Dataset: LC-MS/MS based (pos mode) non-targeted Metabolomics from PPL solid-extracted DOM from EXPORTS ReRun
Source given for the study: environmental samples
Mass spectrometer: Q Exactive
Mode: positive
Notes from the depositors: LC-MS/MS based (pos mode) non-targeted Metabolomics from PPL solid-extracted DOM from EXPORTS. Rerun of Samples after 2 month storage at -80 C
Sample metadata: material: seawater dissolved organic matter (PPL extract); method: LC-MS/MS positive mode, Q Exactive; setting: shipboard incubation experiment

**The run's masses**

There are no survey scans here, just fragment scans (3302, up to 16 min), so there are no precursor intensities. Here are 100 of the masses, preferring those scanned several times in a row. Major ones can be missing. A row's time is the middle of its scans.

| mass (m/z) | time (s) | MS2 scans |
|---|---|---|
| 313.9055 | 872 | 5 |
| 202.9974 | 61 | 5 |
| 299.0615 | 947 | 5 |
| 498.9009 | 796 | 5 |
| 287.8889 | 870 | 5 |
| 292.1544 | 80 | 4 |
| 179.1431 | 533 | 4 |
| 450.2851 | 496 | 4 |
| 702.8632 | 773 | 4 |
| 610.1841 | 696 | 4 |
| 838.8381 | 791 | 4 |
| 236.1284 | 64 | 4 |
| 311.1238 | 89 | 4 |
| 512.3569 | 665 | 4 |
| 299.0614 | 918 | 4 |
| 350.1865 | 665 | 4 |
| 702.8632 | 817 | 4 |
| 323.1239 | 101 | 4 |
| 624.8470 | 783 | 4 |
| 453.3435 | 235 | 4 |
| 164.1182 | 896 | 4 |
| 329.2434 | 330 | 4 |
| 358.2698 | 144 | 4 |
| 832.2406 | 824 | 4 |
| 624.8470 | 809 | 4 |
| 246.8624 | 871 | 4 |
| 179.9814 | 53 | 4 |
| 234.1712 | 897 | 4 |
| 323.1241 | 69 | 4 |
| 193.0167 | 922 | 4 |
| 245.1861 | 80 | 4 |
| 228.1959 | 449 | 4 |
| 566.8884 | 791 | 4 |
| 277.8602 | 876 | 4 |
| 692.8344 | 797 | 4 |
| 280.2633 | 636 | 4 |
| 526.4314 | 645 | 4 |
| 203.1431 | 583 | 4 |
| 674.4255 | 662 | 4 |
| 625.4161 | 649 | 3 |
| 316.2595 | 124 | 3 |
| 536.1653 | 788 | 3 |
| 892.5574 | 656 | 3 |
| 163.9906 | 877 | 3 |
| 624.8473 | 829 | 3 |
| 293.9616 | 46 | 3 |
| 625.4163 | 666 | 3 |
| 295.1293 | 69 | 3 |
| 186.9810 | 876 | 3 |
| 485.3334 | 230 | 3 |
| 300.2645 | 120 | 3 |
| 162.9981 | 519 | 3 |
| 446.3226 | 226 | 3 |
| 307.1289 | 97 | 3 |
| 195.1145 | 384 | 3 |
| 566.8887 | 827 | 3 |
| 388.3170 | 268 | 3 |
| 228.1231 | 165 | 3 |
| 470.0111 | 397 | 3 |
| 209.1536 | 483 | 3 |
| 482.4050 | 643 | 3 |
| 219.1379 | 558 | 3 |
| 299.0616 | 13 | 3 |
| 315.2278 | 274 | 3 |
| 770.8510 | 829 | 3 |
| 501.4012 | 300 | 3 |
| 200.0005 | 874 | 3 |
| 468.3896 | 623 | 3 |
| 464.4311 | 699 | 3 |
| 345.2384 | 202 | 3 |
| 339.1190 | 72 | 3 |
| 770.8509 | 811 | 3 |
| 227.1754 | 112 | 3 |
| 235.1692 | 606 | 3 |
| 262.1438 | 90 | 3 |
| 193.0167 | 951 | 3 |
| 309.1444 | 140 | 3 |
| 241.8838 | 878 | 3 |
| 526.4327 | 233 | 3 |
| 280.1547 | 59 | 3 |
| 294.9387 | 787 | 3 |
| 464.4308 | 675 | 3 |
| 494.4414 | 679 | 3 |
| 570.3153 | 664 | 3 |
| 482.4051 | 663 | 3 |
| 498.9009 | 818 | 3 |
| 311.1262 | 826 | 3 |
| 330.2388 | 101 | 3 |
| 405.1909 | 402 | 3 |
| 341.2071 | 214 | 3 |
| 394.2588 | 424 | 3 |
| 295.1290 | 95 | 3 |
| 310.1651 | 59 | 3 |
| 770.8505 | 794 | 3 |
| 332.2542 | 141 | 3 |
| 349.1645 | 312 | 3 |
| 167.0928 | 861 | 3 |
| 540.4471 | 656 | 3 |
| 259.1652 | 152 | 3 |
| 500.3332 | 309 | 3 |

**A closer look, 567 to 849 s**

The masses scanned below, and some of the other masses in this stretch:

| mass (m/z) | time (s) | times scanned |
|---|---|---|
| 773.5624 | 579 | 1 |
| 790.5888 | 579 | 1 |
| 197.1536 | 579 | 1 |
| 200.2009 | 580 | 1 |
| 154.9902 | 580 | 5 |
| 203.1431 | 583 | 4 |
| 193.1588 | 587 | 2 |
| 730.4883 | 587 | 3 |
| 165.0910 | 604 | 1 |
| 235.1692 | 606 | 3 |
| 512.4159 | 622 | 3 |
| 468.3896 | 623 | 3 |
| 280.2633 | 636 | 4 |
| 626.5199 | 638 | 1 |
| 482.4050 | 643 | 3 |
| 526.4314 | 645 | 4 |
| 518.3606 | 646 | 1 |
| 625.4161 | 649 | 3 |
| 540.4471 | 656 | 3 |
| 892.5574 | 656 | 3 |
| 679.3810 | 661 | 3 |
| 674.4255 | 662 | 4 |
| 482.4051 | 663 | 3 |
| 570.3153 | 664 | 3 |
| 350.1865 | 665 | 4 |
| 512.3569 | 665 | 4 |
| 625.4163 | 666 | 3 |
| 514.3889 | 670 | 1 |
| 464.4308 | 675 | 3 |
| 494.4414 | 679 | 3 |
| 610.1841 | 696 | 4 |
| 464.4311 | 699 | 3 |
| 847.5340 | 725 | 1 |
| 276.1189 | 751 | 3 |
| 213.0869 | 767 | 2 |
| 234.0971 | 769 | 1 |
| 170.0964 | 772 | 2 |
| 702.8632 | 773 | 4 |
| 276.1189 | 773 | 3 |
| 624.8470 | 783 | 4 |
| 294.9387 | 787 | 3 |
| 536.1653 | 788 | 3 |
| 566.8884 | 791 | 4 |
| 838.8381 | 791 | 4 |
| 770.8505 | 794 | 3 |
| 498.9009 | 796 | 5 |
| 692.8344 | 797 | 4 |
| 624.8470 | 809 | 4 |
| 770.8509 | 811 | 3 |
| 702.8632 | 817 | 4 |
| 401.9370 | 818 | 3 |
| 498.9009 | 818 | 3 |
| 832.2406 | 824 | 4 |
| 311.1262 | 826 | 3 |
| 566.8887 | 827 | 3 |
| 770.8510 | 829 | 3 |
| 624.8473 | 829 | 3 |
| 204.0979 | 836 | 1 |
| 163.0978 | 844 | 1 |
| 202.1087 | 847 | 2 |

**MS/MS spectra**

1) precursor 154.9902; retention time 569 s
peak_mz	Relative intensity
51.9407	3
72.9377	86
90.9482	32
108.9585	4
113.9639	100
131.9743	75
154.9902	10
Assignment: Likely inorganic or metal-containing ion. Confidence 0.80.

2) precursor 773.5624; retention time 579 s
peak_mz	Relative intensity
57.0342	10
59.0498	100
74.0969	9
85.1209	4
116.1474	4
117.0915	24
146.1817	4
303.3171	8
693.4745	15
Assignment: Likely CC(O)COC(C)COC(C)COC(C)COC(C)COC(C)COC(C)COC(C)COC(C)COC(C)COC(C)COC(C)COC(C)CO (C39H80O14, [M+H]+). Confidence 0.75. Class: Organooxygen compounds.
Structure candidates for C39H80O14 [M+H]+, most likely first:
- 0.75 CC(O)COC(C)COC(C)COC(C)COC(C)COC(C)COC(C)COC(C)COC(C)COC(C)COC(C)COC(C)COC(C)CO
- 0.25 other
Annotated peaks:
- 57.0342: C3H5O+
- 59.0498: C3H7O+
- 117.0915: C6H13O2+

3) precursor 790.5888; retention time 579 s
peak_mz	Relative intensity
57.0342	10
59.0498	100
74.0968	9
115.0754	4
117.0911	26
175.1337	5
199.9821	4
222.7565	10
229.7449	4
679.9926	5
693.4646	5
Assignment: Comes out with scan 2, and together they fit one molecule, C39H80O14, as [M+H]+ there and [M+NH4]+ here. Likely CC(O)COC(C)COC(C)COC(C)COC(C)COC(C)COC(C)COC(C)COC(C)COC(C)COC(C)COC(C)COC(C)CO (C39H80O14, [M+NH4]+). Confidence 0.75. Class: Organooxygen compounds.
Structure candidates for C39H80O14 [M+NH4]+, most likely first:
- 0.75 CC(O)COC(C)COC(C)COC(C)COC(C)COC(C)COC(C)COC(C)COC(C)COC(C)COC(C)COC(C)COC(C)CO
- 0.25 other
Annotated peaks:
- 57.0342: C3H5O+
- 59.0498: C3H7O+
- 115.0754: C6H11O2+
- 117.0911: C6H13O2+
- 175.1337: C9H19O3+

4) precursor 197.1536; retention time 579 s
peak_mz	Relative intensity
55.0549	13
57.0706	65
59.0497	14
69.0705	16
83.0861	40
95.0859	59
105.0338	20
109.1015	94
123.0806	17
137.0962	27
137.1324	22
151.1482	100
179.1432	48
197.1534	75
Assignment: Likely formula C12H20O2 ([M+H]+, ion C12H21O2+). Confidence 0.80.
Annotated peaks:
- 55.0549: C4H7+
- 57.0706: C4H9+
- 59.0497: C3H7O+
- 69.0705: C5H9+
- 83.0861: C6H11+
- 95.0859: C7H11+
- 109.1015: C8H13+ (loss of C4H8O2)
- 123.0806: C8H11O+ (loss of C4H10O)
- 137.0962: C9H13O+ (loss of C3H8O)
- 137.1324: C10H17+ (loss of C2H4O2)
- 151.1482: C11H19+ (loss of CH2O2)
- 179.1432: C12H19O+ (loss of H2O)
- 197.1534: C12H21O2+ (precursor)

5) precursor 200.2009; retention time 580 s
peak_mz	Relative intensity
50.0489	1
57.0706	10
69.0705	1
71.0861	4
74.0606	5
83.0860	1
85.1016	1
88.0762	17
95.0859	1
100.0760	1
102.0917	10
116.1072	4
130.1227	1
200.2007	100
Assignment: [M+H]+ of C12H25NO; probably Dodecanamide, CCCCCCCCCCCC(N)=O or a near isomer. Confidence 0.76. Class: Fatty Acyls.
Annotated peaks:
- 57.0706: C4H9+
- 69.0705: C5H9+
- 71.0861: C5H11+
- 74.0606: C3H8NO+
- 83.0860: C6H11+
- 85.1016: C6H13+
- 88.0762: C4H10NO+
- 95.0859: C7H11+
- 100.0760: C5H10NO+
- 102.0917: C5H12NO+ (loss of C7H14)
- 116.1072: C6H14NO+ (loss of C6H12)
- 130.1227: C7H16NO+ (loss of C5H10)
- 200.2007: C12H26NO+ (precursor)

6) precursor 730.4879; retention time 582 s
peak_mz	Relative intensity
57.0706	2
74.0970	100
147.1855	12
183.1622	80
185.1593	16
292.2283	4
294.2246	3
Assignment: Small ions: 74.0970 C4H12N+. Ranked ion formulas (unconfirmed): C42H68NO9+ 0.38. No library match.

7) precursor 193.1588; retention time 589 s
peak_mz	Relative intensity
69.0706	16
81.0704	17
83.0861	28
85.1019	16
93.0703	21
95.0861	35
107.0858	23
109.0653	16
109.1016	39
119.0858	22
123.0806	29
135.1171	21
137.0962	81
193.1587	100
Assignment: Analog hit: 2,4,7,9-Tetramethyl-5-decyne-4,7-diol | CC(C)CC(C)(O)C#CC(C)(O)CC(C)C | [M+H-H2O]+ | delta -16.0313 | -CH4. That gives C13H21O+. The scaffold is a hypothesis.
Annotated peaks:
- 69.0706: C5H9+
- 81.0704: C6H9+
- 83.0861: C6H11+
- 85.1019: C6H13+
- 93.0703: C7H9+
- 95.0861: C7H11+ (loss of C6H10O)
- 107.0858: C8H11+ (loss of C5H10O)
- 109.0653: C7H9O+ (loss of C6H12)
- 109.1016: C8H13+ (loss of C5H8O)
- 119.0858: C9H11+ (loss of C4H10O)
- 123.0806: C8H11O+ (loss of C5H10)
- 135.1171: C10H15+ (loss of C3H6O)
- 137.0962: C9H13O+ (loss of C4H8)
- 193.1587: C13H21O+ (precursor)

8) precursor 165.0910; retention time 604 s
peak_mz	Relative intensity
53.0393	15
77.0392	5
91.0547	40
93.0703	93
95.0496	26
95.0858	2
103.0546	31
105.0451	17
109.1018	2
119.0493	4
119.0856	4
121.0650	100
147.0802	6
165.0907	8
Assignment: The ion is C10H13O2+. Confidence 1.00.
Annotated peaks:
- 53.0393: C4H5+
- 77.0392: C6H5+ (loss of C4H8O2)
- 91.0547: C7H7+ (loss of C3H6O2)
- 93.0703: C7H9+ (loss of C3H4O2)
- 95.0496: C6H7O+ (loss of C4H6O)
- 103.0546: C8H7+ (loss of C2H6O2)
- 119.0856: C9H11+ (loss of CH2O2)
- 121.0650: C8H9O+ (loss of C2H4O)
- 147.0802: C10H11O+ (loss of H2O)
- 165.0907: C10H13O2+ (precursor)

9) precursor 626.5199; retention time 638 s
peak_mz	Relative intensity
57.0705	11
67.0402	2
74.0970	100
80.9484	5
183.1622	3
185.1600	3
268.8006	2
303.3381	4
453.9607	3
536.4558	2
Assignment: Small ions: 74.0970 C4H12N+, 57.0705 C4H9+. No confident formula. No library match.

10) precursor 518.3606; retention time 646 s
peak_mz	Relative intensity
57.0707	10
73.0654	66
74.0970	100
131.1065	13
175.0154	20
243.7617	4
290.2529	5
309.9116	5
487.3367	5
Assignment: Small ions: 74.0970 C4H12N+, 73.0654 C4H9O+. No confident formula. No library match.

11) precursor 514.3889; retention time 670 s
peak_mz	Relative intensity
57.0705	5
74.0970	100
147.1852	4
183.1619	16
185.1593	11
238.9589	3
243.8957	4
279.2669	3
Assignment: Ranked ion formulas (unconfirmed): C32H52NO4+ 0.61. Under C32H52NO4+: assigned product ions: 74.0970 C4H12N+, 57.0705 C4H9+. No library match.

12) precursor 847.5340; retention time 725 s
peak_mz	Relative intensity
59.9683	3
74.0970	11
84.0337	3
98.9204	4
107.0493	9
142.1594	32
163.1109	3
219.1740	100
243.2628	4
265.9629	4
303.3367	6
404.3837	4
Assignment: Small ions: 142.1594 C9H20N+, 107.0493 C7H7O+, 74.0970 C4H12N+. No confident formula. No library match.

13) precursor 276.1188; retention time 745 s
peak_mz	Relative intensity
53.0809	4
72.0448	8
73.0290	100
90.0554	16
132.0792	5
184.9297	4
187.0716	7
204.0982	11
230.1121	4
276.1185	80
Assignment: The ion is C10H18N3O6+. Confidence 0.96.
Annotated peaks:
- 72.0448: C3H6NO+
- 73.0290: C3H5O2+
- 90.0554: C3H8NO2+
- 187.0716: C7H11N2O4+ (loss of C3H7NO2)
- 204.0982: C7H14N3O4+ (loss of C3H4O2)
- 276.1185: C10H18N3O6+ (precursor)

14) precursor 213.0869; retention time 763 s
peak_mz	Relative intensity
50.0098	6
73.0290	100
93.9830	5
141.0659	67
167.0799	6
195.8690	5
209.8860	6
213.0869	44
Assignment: Likely formula C9H12N2O4 ([M+H]+, ion C9H13N2O4+). Confidence 0.84.
Structure candidates for C9H12N2O4 [M+H]+, most likely first:
- 0.15 3-[3-(2-carboxyethyl)imidazol-3-ium-1-yl]propanoic acid, O=C([O-])CC[n+]1ccn(CCC(=O)O)c1
- 0.85 other
Annotated peaks:
- 73.0290: C3H5O2+
- 141.0659: C6H9N2O2+ (loss of C3H4O2)
- 213.0869: C9H13N2O4+ (precursor)

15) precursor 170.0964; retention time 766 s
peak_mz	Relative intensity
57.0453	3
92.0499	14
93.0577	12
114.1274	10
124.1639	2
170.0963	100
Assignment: The ion is C12H12N+. Confidence 1.00. Class: Benzene and substituted derivatives.
Annotated peaks:
- 92.0499: C6H6N+ (loss of C6H6)
- 93.0577: C6H7N+•
- 170.0963: C12H12N+ (precursor)

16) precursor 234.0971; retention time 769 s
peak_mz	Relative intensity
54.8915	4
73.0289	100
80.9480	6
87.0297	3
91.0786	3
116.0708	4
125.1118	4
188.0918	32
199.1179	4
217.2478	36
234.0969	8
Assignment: The ion is C9H16NO6+. Confidence 0.94.
Annotated peaks:
- 73.0289: C3H5O2+
- 188.0918: C8H14NO4+ (loss of CH2O2)
- 234.0969: C9H16NO6+ (precursor)

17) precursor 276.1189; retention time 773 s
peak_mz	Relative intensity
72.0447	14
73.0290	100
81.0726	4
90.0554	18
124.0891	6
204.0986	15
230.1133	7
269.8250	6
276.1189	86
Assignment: The ion is C10H18N3O6+. Confidence 0.96.
Annotated peaks:
- 72.0447: C3H6NO+
- 73.0290: C3H5O2+
- 90.0554: C3H8NO2+
- 204.0986: C7H14N3O4+ (loss of C3H4O2)
- 230.1133: C9H16N3O4+ (loss of CH2O2)
- 276.1189: C10H18N3O6+ (precursor)

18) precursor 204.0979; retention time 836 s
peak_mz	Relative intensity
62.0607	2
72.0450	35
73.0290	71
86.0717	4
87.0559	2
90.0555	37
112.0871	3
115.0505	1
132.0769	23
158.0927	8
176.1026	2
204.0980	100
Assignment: Ion formula probably C7H14N3O4+. Confidence 0.82.
Annotated peaks:
- 72.0450: C3H6NO+
- 73.0290: C3H5O2+
- 86.0717: C3H8N3+
- 90.0555: C3H8NO2+
- 112.0871: C5H10N3+ (loss of C2H4O4)
- 132.0769: C4H10N3O2+ (loss of C3H4O2)
- 158.0927: C6H12N3O2+ (loss of CH2O2)
- 204.0980: C7H14N3O4+ (precursor)

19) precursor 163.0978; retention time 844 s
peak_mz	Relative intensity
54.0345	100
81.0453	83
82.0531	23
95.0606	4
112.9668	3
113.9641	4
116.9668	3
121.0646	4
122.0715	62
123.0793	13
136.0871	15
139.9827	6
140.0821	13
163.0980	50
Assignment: The ion is C8H11N4+. Confidence 1.00.
Annotated peaks:
- 54.0345: C3H4N+
- 81.0453: C4H5N2+ (loss of C4H6N2)
- 122.0715: C6H8N3+ (loss of C2H3N)
- 123.0793: C6H9N3+•
- 136.0871: C7H10N3+ (loss of HCN)
- 163.0980: C8H11N4+ (precursor)

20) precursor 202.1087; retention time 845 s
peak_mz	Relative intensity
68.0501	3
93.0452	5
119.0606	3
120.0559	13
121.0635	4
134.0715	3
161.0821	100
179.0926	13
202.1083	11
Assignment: The ion is C10H12N5+. Confidence 0.99.
Annotated peaks:
- 93.0452: C5H5N2+
- 120.0559: C6H6N3+ (loss of C4H6N2)
- 161.0821: C8H9N4+ (loss of C2H3N)
- 202.1083: C10H12N5+ (precursor)

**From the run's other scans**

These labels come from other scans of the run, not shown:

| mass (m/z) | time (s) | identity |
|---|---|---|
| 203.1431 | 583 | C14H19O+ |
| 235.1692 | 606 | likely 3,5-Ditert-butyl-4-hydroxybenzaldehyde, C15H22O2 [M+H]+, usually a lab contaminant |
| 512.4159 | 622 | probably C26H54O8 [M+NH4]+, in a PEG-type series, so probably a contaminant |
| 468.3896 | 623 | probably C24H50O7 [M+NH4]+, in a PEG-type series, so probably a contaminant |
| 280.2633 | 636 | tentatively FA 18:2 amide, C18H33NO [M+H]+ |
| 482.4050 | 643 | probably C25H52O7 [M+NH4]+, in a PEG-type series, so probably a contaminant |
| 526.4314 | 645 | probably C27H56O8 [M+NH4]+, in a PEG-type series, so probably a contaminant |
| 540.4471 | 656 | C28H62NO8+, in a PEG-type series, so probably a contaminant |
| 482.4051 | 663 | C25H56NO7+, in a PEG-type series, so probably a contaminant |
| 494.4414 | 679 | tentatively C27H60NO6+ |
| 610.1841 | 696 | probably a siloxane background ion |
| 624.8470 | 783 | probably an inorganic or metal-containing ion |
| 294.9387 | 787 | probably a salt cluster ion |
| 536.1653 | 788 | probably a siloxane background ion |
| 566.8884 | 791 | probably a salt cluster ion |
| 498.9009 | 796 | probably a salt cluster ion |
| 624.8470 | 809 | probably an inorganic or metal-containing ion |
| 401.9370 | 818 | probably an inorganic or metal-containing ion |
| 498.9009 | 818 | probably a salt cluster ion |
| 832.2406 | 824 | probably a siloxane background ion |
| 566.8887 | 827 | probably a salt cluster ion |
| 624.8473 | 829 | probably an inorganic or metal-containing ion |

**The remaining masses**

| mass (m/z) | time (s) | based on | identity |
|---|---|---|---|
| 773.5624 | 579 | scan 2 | likely CC(O)COC(C)COC(C)COC(C)COC(C)COC(C)COC(C)COC(C)COC(C)COC(C)COC(C)COC(C)COC(C)CO, C39H80O14 [M+H]+, usually a lab contaminant |
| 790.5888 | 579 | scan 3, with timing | probably [M+NH4]+ of the molecule that gives 773.5624 (C39H80O14), usually a lab contaminant |
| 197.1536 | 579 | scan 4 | probably C12H20O2 [M+H]+ |
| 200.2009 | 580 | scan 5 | likely Dodecanamide or an isomer, C12H25NO [M+H]+, usually a lab contaminant |
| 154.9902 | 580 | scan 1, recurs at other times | probably an inorganic or metal-containing ion (perhaps background, or a peak's tail) |
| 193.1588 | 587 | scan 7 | C13H21O+ |
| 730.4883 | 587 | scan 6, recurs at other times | unlabelled (perhaps background, or a peak's tail) |
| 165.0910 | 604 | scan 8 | C10H13O2+ |
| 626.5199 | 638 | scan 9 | unlabelled |
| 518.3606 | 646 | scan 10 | unlabelled |
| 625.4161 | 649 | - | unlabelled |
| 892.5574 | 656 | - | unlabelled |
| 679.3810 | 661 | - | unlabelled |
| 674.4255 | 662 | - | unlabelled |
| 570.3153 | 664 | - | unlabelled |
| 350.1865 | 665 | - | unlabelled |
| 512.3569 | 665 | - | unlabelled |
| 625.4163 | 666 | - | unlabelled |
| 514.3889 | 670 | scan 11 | unlabelled |
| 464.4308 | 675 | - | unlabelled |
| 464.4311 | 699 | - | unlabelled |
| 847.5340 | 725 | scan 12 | unlabelled |
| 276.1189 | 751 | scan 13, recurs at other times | C10H18N3O6+ (perhaps background, or a peak's tail) |
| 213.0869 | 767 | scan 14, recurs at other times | probably C9H12N2O4 [M+H]+ (perhaps background, or a peak's tail) |
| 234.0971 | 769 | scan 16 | C9H16NO6+ |
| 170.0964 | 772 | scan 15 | C12H12N+ |
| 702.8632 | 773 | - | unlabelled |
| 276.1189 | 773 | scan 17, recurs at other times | C10H18N3O6+ (perhaps background, or a peak's tail) |
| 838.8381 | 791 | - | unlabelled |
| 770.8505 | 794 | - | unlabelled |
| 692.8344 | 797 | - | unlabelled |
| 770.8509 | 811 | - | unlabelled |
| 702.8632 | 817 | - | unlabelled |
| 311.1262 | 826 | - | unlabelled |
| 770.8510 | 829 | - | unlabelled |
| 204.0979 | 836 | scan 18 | tentatively C7H14N3O4+ |
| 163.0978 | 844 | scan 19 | C8H11N4+ |
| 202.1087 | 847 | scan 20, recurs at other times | C10H12N5+ (perhaps background, or a peak's tail) |

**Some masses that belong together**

- At 579 s, 2 masses probably come from one molecule, likely CC(O)COC(C)COC(C)COC(C)COC(C)COC(C)COC(C)COC(C)COC(C)COC(C)COC(C)COC(C)COC(C)CO (C39H80O14), usually a lab contaminant: 773.5624 [M+H]+ and 790.5888 [M+NH4]+.